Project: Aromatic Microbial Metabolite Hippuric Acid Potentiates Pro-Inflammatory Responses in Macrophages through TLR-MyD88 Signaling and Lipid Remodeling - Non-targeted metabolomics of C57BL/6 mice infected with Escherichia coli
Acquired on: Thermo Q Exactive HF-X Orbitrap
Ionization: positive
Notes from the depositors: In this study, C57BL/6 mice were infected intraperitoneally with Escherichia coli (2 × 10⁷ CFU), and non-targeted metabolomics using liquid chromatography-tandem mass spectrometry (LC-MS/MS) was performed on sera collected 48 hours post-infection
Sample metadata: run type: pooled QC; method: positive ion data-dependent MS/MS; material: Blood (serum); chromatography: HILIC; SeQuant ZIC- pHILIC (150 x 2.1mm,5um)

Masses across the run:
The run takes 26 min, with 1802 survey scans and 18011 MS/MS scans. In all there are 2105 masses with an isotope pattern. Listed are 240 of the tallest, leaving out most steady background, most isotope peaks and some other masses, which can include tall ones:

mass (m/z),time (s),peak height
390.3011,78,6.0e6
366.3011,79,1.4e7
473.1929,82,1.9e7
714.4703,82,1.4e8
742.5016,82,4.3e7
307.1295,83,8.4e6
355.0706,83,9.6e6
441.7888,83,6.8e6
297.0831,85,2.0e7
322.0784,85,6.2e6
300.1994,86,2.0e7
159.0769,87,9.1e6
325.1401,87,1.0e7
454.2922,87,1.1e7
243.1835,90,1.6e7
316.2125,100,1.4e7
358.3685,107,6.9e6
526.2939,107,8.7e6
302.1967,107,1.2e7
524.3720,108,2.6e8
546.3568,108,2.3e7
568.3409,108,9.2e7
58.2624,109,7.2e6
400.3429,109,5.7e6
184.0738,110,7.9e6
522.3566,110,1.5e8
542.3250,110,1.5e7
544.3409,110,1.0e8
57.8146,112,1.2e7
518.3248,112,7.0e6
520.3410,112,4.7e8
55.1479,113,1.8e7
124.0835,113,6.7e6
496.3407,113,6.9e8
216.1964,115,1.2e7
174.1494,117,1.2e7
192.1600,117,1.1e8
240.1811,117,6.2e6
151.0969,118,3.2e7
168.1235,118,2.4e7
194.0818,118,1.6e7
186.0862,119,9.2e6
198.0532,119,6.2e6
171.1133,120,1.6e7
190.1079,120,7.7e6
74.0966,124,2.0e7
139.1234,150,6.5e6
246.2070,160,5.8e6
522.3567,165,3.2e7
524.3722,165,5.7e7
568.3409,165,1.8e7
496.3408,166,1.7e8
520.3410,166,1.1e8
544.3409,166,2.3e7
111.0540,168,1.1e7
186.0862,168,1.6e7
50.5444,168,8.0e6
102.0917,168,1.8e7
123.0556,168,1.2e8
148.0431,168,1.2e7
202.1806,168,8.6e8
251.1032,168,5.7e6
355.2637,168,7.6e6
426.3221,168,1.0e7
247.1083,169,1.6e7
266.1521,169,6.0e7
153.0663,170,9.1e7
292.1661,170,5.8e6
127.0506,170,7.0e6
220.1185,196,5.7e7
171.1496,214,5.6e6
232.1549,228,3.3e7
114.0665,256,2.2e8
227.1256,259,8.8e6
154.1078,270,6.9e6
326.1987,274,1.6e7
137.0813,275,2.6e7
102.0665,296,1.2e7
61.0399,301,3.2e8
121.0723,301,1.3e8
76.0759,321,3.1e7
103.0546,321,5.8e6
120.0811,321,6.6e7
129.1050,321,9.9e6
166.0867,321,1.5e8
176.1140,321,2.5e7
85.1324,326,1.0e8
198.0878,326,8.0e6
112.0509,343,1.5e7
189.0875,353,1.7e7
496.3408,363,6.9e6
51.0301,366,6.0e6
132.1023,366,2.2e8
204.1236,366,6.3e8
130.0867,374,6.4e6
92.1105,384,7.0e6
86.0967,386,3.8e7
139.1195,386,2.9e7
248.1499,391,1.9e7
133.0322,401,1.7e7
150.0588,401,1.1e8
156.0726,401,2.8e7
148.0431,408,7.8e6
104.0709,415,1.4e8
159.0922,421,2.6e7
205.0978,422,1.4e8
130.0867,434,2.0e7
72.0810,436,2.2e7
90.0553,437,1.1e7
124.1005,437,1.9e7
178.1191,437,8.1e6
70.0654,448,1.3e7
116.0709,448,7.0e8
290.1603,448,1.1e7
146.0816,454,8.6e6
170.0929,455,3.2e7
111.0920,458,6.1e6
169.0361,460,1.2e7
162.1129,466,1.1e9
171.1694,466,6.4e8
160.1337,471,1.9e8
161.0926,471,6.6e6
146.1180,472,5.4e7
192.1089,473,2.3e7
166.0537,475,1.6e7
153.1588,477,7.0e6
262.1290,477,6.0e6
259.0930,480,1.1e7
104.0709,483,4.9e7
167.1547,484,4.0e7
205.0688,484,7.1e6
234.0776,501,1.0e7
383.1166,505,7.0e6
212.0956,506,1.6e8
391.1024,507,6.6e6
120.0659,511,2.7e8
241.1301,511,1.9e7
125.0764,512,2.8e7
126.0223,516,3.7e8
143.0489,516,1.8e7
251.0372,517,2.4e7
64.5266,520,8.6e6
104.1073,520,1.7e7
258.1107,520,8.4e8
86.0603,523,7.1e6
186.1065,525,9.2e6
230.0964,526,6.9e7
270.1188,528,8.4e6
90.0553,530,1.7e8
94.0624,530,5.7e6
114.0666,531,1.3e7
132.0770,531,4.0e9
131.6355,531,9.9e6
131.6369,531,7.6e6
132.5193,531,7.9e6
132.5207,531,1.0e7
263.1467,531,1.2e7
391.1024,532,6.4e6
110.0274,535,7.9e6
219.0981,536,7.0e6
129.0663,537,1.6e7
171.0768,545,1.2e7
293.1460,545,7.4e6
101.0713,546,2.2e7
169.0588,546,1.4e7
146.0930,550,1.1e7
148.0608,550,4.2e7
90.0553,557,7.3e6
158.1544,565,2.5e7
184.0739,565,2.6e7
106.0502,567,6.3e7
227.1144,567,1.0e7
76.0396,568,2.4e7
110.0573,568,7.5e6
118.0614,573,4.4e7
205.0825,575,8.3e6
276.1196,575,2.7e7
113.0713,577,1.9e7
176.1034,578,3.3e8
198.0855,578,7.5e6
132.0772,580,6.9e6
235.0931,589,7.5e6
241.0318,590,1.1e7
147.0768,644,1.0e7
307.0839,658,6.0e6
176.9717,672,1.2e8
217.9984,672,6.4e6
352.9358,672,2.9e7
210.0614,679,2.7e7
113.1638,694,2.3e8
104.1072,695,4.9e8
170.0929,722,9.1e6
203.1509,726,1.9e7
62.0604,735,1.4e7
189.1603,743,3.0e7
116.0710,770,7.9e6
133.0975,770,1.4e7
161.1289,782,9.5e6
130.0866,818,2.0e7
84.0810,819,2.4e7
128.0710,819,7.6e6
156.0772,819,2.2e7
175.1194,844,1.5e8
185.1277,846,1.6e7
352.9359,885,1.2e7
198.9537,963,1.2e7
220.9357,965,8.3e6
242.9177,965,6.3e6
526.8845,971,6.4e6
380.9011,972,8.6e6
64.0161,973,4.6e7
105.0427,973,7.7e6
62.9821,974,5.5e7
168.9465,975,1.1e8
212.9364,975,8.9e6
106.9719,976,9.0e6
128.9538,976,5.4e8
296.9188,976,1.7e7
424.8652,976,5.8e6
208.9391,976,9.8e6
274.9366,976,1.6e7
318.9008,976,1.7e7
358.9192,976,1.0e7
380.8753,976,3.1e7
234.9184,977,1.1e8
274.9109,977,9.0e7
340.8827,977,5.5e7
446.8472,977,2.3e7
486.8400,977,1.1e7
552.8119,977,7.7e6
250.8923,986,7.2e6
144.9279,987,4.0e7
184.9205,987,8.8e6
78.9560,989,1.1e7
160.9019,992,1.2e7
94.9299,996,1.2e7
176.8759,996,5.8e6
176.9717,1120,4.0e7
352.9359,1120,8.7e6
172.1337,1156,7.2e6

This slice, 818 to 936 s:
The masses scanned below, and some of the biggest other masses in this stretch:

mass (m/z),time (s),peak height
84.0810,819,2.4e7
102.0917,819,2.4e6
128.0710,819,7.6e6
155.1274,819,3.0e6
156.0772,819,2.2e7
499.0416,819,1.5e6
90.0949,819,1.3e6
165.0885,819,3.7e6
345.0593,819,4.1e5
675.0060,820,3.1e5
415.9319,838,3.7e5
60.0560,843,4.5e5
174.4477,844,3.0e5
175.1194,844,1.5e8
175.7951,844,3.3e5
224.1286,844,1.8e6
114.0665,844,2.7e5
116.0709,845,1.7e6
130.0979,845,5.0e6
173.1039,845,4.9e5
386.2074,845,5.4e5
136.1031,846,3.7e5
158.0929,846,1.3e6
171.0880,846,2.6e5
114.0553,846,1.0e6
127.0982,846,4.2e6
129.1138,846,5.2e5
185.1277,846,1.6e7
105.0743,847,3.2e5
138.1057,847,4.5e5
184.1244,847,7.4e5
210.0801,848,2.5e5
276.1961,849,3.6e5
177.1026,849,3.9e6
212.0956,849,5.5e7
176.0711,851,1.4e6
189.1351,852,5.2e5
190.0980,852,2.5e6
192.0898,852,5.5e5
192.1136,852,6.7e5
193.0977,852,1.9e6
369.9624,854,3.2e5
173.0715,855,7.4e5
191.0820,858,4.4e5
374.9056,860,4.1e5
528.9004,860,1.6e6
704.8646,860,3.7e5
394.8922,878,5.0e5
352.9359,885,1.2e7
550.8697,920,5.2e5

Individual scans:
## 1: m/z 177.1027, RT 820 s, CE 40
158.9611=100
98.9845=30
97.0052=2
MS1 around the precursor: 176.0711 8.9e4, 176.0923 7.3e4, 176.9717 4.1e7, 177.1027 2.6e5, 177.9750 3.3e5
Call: Tentative composition C10H13N2O+. Some main peaks are unassigned, so the spectrum may be mixed. The spectrum may be mixed.

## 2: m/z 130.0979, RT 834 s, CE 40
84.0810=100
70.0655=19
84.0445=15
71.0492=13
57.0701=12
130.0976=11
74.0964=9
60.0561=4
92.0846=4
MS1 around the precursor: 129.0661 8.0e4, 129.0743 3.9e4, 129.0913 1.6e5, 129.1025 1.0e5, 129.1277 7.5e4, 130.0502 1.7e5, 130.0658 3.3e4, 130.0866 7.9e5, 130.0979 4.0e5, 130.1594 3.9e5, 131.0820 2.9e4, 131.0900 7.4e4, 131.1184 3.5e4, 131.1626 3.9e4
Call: Likely formula C5H11N3O ([M+H]+, ion C5H12N3O+). The spectrum may be mixed.

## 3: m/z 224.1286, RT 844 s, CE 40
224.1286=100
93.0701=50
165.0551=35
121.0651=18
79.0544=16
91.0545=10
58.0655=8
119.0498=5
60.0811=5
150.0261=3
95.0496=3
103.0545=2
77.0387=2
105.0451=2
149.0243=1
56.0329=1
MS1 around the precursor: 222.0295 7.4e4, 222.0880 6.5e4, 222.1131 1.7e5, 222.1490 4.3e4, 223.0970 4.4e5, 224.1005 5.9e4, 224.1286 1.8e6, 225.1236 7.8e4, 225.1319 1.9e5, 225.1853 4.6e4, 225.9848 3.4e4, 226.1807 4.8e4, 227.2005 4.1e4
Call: Composition C12H18NO3+; not identified further. Estimated probability 1.00.
Assigned peaks: 58.0655 C3H8N+; 60.0811 C3H10N+; 77.0387 C6H5+; 79.0544 C6H7+; 91.0545 C7H7+; 93.0701 C7H9+; 95.0496 C6H7O+; 103.0545 C8H7+; 119.0498 C8H7O+; 121.0651 C8H9O+; 165.0551 C9H9O3+ (loss of C3H9N); 224.1286 C12H18NO3+ precursor
Ranked candidates for C12H18NO3 [M]+: 0.10 tyrosine betaine, C[N+](C)(C)C(Cc1ccc(O)cc1)C(=O)O; 0.05 C[N+](C)(C)CC(OC(=O)O)c1ccccc1 (in silico); 0.85 other

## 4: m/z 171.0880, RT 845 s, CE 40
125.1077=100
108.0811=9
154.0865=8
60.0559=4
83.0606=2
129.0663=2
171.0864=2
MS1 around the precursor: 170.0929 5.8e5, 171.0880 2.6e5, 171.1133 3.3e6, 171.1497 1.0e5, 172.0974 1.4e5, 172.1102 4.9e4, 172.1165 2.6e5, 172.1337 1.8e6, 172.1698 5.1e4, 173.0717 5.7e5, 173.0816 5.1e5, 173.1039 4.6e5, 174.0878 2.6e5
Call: Tentative composition C6H11N4O2+. The call may need more than this one scan. The spectrum may be mixed.

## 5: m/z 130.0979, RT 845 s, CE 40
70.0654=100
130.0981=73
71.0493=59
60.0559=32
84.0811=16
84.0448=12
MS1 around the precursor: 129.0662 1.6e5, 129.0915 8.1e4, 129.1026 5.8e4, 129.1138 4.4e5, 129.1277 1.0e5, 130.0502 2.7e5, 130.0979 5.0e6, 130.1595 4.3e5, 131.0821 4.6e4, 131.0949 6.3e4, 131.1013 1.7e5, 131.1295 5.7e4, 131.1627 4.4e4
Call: Composition C5H12N3O+; not identified further. May be an in-source fragment. Estimated probability 0.99.
Assigned peaks: 70.0654 C4H8N+ (loss of CH4N2O); 71.0493 C4H7O+ (loss of CH5N3); 84.0448 C4H6NO+ (loss of CH6N2); 130.0981 C5H12N3O+ precursor

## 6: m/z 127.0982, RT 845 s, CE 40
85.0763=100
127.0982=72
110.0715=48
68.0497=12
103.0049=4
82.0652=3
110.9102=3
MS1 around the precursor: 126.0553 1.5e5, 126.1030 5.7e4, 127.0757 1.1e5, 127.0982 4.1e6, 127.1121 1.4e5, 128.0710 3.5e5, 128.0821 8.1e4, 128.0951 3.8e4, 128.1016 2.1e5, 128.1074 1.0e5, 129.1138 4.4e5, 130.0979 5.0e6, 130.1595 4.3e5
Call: Likely formula C5H10N4 ([M+H]+, ion C5H11N4+). Estimated probability 0.87. Likely class: Organonitrogen compounds.
Assigned peaks: 68.0497 C4H6N+ (loss of CH5N3); 85.0763 C4H9N2+ (loss of CH2N2); 110.0715 C5H8N3+ (loss of NH3); 127.0982 C5H11N4+ precursor
Ranked candidates for C5H10N4 [M+H]+: 0.49 2-(3-cyanopropyl)guanidine, N#CCCCN=C(N)N; 0.04 5,6-dihydro-1H-pyridazine-2-carboximidamide, N=C(N)N1C=CCCN1; 0.47 other

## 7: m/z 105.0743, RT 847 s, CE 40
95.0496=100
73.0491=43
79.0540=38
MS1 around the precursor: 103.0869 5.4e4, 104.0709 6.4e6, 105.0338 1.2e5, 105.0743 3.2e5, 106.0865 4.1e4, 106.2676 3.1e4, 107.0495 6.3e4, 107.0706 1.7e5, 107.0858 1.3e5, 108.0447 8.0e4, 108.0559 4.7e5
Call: Tentative composition C4H10NO2+. The selected precursor is its M+1 isotope peak.

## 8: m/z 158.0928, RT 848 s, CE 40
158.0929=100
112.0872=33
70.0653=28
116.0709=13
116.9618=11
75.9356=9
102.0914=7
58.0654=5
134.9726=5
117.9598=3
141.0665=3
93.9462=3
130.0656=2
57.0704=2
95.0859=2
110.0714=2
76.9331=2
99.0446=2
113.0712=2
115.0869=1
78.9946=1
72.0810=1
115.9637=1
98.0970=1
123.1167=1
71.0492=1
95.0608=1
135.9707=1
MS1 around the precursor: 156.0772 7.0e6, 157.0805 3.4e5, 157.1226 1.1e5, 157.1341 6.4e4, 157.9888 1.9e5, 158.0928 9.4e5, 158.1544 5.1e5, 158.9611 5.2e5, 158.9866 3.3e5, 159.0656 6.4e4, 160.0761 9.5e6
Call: Composition C6H12N3O2+; not identified further. Estimated probability 1.00. Likely class: Carboxylic acids and derivatives.
Assigned peaks: 57.0704 C4H9+; 58.0654 C3H8N+; 70.0653 C4H8N+ (loss of C2H4N2O2); 99.0446 C5H7O2+ (loss of CH5N3); 102.0914 C5H12NO+ (loss of CN2O); 110.0714 C5H8N3+ (loss of CH4O2); 112.0872 C5H10N3+ (loss of CH2O2); 113.0712 C5H9N2O+ (loss of CH3NO); 115.0869 C5H11N2O+ (loss of HNCO); 116.0709 C5H10NO2+ (loss of CH2N2); 141.0665 C6H9N2O2+ (loss of NH3); 158.0929 C6H12N3O2+ precursor

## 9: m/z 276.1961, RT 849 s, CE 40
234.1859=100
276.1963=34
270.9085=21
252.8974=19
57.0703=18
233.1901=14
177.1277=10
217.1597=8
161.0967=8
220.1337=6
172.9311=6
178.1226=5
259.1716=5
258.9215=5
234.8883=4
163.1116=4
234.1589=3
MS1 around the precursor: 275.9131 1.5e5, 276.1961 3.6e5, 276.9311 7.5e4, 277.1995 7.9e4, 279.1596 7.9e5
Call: Composition C17H26NO2+; not identified further. Estimated probability 0.93.
Assigned peaks: 57.0703 C4H9+; 161.0967 C11H13O+; 177.1277 C12H17O+ (loss of C5H9NO); 178.1226 C11H16NO+ (loss of C6H10O); 217.1597 C15H21O+ (loss of C2H5NO); 220.1337 C13H18NO2+ (loss of C4H8); 233.1901 C16H25O+ (loss of HNCO); 234.1859 C15H24NO+ (loss of C2H2O); 276.1963 C17H26NO2+ precursor
Ranked candidates for C17H25NO2 [M+H]+: 0.10 CC(C)(C)c1cc(C2CC(=O)N2)cc(C(C)(C)C)c1O (in silico); 0.03 3-(3,5-ditert-butyl-2-hydroxyphenyl)prop-2-enamide, CC(C)(C)c1cc(C=CC(N)=O)c(O)c(C(C)(C)C)c1; 0.87 other

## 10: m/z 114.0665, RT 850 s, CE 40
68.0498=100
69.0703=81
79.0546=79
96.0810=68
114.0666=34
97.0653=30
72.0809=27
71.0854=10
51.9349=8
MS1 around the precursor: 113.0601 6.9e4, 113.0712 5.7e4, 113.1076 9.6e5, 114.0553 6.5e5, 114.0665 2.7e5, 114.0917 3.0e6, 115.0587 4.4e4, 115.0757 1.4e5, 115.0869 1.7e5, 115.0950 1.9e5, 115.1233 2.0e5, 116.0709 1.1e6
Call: Composition C4H8N3O+; not identified further. The spectrum may be mixed.

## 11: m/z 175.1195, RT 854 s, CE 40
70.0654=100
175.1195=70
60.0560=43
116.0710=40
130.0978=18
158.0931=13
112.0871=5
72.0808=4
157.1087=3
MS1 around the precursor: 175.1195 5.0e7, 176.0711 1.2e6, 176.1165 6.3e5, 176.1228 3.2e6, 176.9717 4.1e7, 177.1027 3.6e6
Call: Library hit: Arginine; C6H14N4O2; [M+H]+; N=C(N)NCCCC(N)C(=O)O.
Assigned peaks: 70.0654 C4H8N+; 72.0808 C4H10N+; 112.0871 C5H10N3+ (loss of CH5NO2); 116.0710 C5H10NO2+ (loss of CH5N3); 130.0978 C5H12N3O+ (loss of CH3NO); 158.0931 C6H12N3O2+ (loss of NH3); 175.1195 C6H15N4O2+ precursor

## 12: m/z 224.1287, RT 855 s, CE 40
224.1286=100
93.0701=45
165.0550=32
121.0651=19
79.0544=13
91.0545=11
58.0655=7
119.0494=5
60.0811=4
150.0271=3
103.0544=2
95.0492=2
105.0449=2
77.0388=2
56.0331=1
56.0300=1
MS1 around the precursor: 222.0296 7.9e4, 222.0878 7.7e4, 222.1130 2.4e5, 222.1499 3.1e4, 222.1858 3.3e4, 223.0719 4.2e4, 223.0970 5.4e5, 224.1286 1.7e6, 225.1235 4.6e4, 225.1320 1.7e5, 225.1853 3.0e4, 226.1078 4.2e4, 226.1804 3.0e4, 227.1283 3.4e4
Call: Composition C12H18NO3+; not identified further. Estimated probability 1.00.
Assigned peaks: 58.0655 C3H8N+; 60.0811 C3H10N+; 77.0388 C6H5+; 79.0544 C6H7+; 91.0545 C7H7+; 93.0701 C7H9+; 95.0492 C6H7O+; 103.0544 C8H7+; 119.0494 C8H7O+; 121.0651 C8H9O+; 165.0550 C9H9O3+ (loss of C3H9N); 224.1286 C12H18NO3+ precursor
Ranked candidates for C12H18NO3 [M]+: 0.10 tyrosine betaine, C[N+](C)(C)C(Cc1ccc(O)cc1)C(=O)O; 0.05 C[N+](C)(C)CC(OC(=O)O)c1ccccc1 (in silico); 0.85 other

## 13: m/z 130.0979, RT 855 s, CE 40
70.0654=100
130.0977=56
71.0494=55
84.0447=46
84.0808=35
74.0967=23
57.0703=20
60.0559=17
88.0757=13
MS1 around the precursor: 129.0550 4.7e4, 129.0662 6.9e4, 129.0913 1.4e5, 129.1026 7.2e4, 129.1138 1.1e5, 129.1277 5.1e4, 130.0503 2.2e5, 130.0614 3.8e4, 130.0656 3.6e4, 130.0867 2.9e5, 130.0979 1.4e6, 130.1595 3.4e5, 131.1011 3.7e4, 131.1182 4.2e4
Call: Appears at about the same time as scan 11, whose fragments include this mass, so it may be a piece broken off in the ion source. Without that clue: Composition C5H12N3O+; not identified further. May be an in-source fragment. Estimated probability 0.99.
Assigned peaks: 57.0703 C4H9+ (loss of CH3N3O); 70.0654 C4H8N+ (loss of CH4N2O); 71.0494 C4H7O+ (loss of CH5N3); 74.0967 C4H12N+ (loss of CN2O); 84.0447 C4H6NO+ (loss of CH6N2); 88.0757 C4H10NO+ (loss of CH2N2); 130.0977 C5H12N3O+ precursor

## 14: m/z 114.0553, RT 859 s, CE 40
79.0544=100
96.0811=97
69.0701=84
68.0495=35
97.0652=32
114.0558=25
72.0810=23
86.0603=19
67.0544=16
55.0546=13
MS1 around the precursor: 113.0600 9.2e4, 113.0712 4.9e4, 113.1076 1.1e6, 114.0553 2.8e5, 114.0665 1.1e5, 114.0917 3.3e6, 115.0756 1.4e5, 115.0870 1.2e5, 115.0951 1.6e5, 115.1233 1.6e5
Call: Likely formula C5H7NO2 ([M+H]+, ion C5H8NO2+). The spectrum may be mixed.

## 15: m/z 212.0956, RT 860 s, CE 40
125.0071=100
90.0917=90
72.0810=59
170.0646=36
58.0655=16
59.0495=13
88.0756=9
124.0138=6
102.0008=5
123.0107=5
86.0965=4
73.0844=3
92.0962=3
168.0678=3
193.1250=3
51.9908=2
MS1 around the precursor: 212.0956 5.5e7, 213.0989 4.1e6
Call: Likely formula C7H17NO4S ([M+H]+, ion C7H18NO4S+). Estimated probability 0.74.
Assigned peaks: 58.0655 C3H8N+; 59.0495 C3H7O+; 72.0810 C4H10N+; 86.0965 C5H12N+; 88.0756 C4H10NO+; 90.0917 C4H12NO+; 102.0008 C3H4NOS+; 123.0107 C3H7O3S+ (loss of C4H11NO)
Ranked candidates for C7H17NO4S [M+H]+: 0.36 C[N+](C)(CCO)CCCS(=O)(=O)[O-]; 0.04 CCN(CCO)CCCS(=O)(=O)O (in silico); 0.60 other

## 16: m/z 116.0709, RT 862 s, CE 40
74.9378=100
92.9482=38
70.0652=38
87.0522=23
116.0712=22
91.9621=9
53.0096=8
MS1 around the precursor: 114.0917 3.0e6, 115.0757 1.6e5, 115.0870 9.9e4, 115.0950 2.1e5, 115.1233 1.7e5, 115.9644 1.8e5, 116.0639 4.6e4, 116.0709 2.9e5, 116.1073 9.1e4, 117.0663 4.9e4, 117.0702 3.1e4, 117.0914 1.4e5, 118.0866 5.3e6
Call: Composition C5H10NO2+; not identified further. May be an in-source fragment. Some main peaks are unassigned, so the spectrum may be mixed. The spectrum may be mixed.

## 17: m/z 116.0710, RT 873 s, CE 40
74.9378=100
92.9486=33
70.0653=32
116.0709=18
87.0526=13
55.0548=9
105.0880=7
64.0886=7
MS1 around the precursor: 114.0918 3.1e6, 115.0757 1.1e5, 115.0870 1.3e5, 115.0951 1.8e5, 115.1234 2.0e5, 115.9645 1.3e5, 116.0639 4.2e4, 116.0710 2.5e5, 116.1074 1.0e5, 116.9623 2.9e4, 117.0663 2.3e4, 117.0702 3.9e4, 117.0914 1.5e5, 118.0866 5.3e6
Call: Composition C5H10NO2+; not identified further. May be an in-source fragment. Some main peaks are unassigned, so the spectrum may be mixed. The spectrum may be mixed.

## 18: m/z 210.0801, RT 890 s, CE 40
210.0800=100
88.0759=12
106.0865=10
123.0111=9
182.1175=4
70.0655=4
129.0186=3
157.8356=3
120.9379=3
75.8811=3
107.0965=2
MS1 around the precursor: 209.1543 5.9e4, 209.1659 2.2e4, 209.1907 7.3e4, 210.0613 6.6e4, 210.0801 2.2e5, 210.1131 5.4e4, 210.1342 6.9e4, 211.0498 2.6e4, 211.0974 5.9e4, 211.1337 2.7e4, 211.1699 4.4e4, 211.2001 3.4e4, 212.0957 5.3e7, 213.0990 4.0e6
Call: Composition C7H16NO4S+; not identified further. Estimated probability 0.97.
Assigned peaks: 70.0655 C4H8N+; 88.0759 C4H10NO+; 106.0865 C4H12NO2+; 123.0111 C3H7O3S+ (loss of C4H9NO); 210.0800 C7H16NO4S+ precursor
Ranked candidates: 0.19 3-[bis(2-hydroxyethyl)amino]propane-1-sulfonic acid, O=S(=O)(O)CCCN(CCO)CCO as [M+H-H2O]+; 0.04 3[N-Morpholino]propane sulfonic acid, O=S(=O)(O)CCCN1CCOCC1 as [M+H]+; 0.77 other

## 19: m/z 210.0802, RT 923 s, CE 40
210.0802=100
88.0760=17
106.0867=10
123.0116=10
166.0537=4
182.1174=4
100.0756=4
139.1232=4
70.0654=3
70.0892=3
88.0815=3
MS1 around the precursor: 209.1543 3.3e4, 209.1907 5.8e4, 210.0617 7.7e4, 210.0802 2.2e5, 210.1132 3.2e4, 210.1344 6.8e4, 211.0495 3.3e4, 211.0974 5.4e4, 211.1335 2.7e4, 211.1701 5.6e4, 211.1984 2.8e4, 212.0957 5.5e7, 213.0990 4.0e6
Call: Composition C7H16NO4S+; not identified further. Estimated probability 0.97.
Assigned peaks: 70.0654 C4H8N+; 88.0760 C4H10NO+; 100.0756 C5H10NO+; 106.0867 C4H12NO2+; 123.0116 C3H7O3S+ (loss of C4H9NO); 166.0537 C5H12NO3S+ (loss of C2H4O); 210.0802 C7H16NO4S+ precursor
Ranked candidates: 0.19 3-[bis(2-hydroxyethyl)amino]propane-1-sulfonic acid, O=S(=O)(O)CCCN(CCO)CCO as [M+H-H2O]+; 0.04 3[N-Morpholino]propane sulfonic acid, O=S(=O)(O)CCCN1CCOCC1 as [M+H]+; 0.77 other

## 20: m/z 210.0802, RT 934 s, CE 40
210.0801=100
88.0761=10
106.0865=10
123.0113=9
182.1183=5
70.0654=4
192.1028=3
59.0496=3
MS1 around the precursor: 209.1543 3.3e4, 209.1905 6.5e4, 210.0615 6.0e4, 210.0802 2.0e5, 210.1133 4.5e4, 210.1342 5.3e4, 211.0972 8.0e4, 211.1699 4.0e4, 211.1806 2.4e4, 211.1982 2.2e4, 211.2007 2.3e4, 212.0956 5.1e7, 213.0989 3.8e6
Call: Composition C7H16NO4S+; not identified further. Estimated probability 0.97.
Assigned peaks: 59.0496 C3H7O+; 70.0654 C4H8N+; 88.0761 C4H10NO+; 106.0865 C4H12NO2+; 123.0113 C3H7O3S+ (loss of C4H9NO); 210.0801 C7H16NO4S+ precursor
Ranked candidates: 0.19 3-[bis(2-hydroxyethyl)amino]propane-1-sulfonic acid, O=S(=O)(O)CCCN(CCO)CCO as [M+H-H2O]+; 0.04 3[N-Morpholino]propane sulfonic acid, O=S(=O)(O)CCCN1CCOCC1 as [M+H]+; 0.77 other

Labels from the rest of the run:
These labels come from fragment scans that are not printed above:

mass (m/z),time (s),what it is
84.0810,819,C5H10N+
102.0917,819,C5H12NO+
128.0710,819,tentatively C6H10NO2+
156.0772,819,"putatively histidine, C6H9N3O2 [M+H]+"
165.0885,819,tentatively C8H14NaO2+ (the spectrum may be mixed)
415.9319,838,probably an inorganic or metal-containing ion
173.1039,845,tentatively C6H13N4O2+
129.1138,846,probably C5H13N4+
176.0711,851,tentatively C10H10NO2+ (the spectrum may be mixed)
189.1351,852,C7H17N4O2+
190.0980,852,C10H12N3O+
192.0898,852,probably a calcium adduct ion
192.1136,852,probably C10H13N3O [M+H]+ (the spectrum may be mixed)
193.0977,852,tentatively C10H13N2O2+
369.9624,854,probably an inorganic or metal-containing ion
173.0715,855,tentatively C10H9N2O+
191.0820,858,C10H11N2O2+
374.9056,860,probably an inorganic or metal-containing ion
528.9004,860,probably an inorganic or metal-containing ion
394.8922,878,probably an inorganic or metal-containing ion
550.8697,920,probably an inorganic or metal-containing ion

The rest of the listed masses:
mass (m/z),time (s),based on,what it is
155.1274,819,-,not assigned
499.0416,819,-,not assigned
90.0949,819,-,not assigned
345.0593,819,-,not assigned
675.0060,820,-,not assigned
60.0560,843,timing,probably an in-source fragment of the molecule that gives 175.1194 (putatively Arginine)
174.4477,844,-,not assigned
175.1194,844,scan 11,"putatively Arginine, C6H14N4O2 [M+H]+"
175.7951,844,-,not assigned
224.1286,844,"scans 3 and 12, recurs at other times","C12H18NO3+ (perhaps background, or a peak's tail)"
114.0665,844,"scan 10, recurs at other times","probably C4H8N3O+ (the spectrum may be mixed) (perhaps background, or a peak's tail)"
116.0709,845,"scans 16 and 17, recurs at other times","probably C5H10NO2+ (the spectrum may be mixed) (perhaps background, or a peak's tail)"
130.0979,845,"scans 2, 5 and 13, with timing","C5H12N3O+, probably an in-source fragment of the molecule that gives 175.1194 (putatively Arginine)"
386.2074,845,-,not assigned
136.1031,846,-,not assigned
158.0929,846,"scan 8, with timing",probably [M+H-NH3]+ of the molecule that gives 175.1194 (putatively Arginine)
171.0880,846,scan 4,tentatively C6H11N4O2+ (the spectrum may be mixed)
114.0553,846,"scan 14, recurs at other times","probably C5H7NO2 [M+H]+ (the spectrum may be mixed) (perhaps background, or a peak's tail)"
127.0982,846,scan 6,probably C5H10N4 [M+H]+
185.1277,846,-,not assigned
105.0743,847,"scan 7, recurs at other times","perhaps an isotope peak of C4H10NO2+ (perhaps background, or a peak's tail)"
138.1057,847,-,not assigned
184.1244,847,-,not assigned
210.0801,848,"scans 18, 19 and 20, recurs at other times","C7H16NO4S+ (perhaps background, or a peak's tail)"
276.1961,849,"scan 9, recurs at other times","C17H26NO2+ (perhaps background, or a peak's tail)"
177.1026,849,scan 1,tentatively C10H13N2O+ (the spectrum may be mixed)
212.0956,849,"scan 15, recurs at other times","probably C7H17NO4S [M+H]+ (perhaps background, or a peak's tail)"
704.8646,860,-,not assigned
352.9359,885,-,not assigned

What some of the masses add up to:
- At 844 s, 4 masses probably come from one molecule, putatively Arginine (C6H14N4O2): 175.1194 [M+H]+, 158.0929 [M+H-NH3]+, 60.0560 fragment and 130.0979 fragment.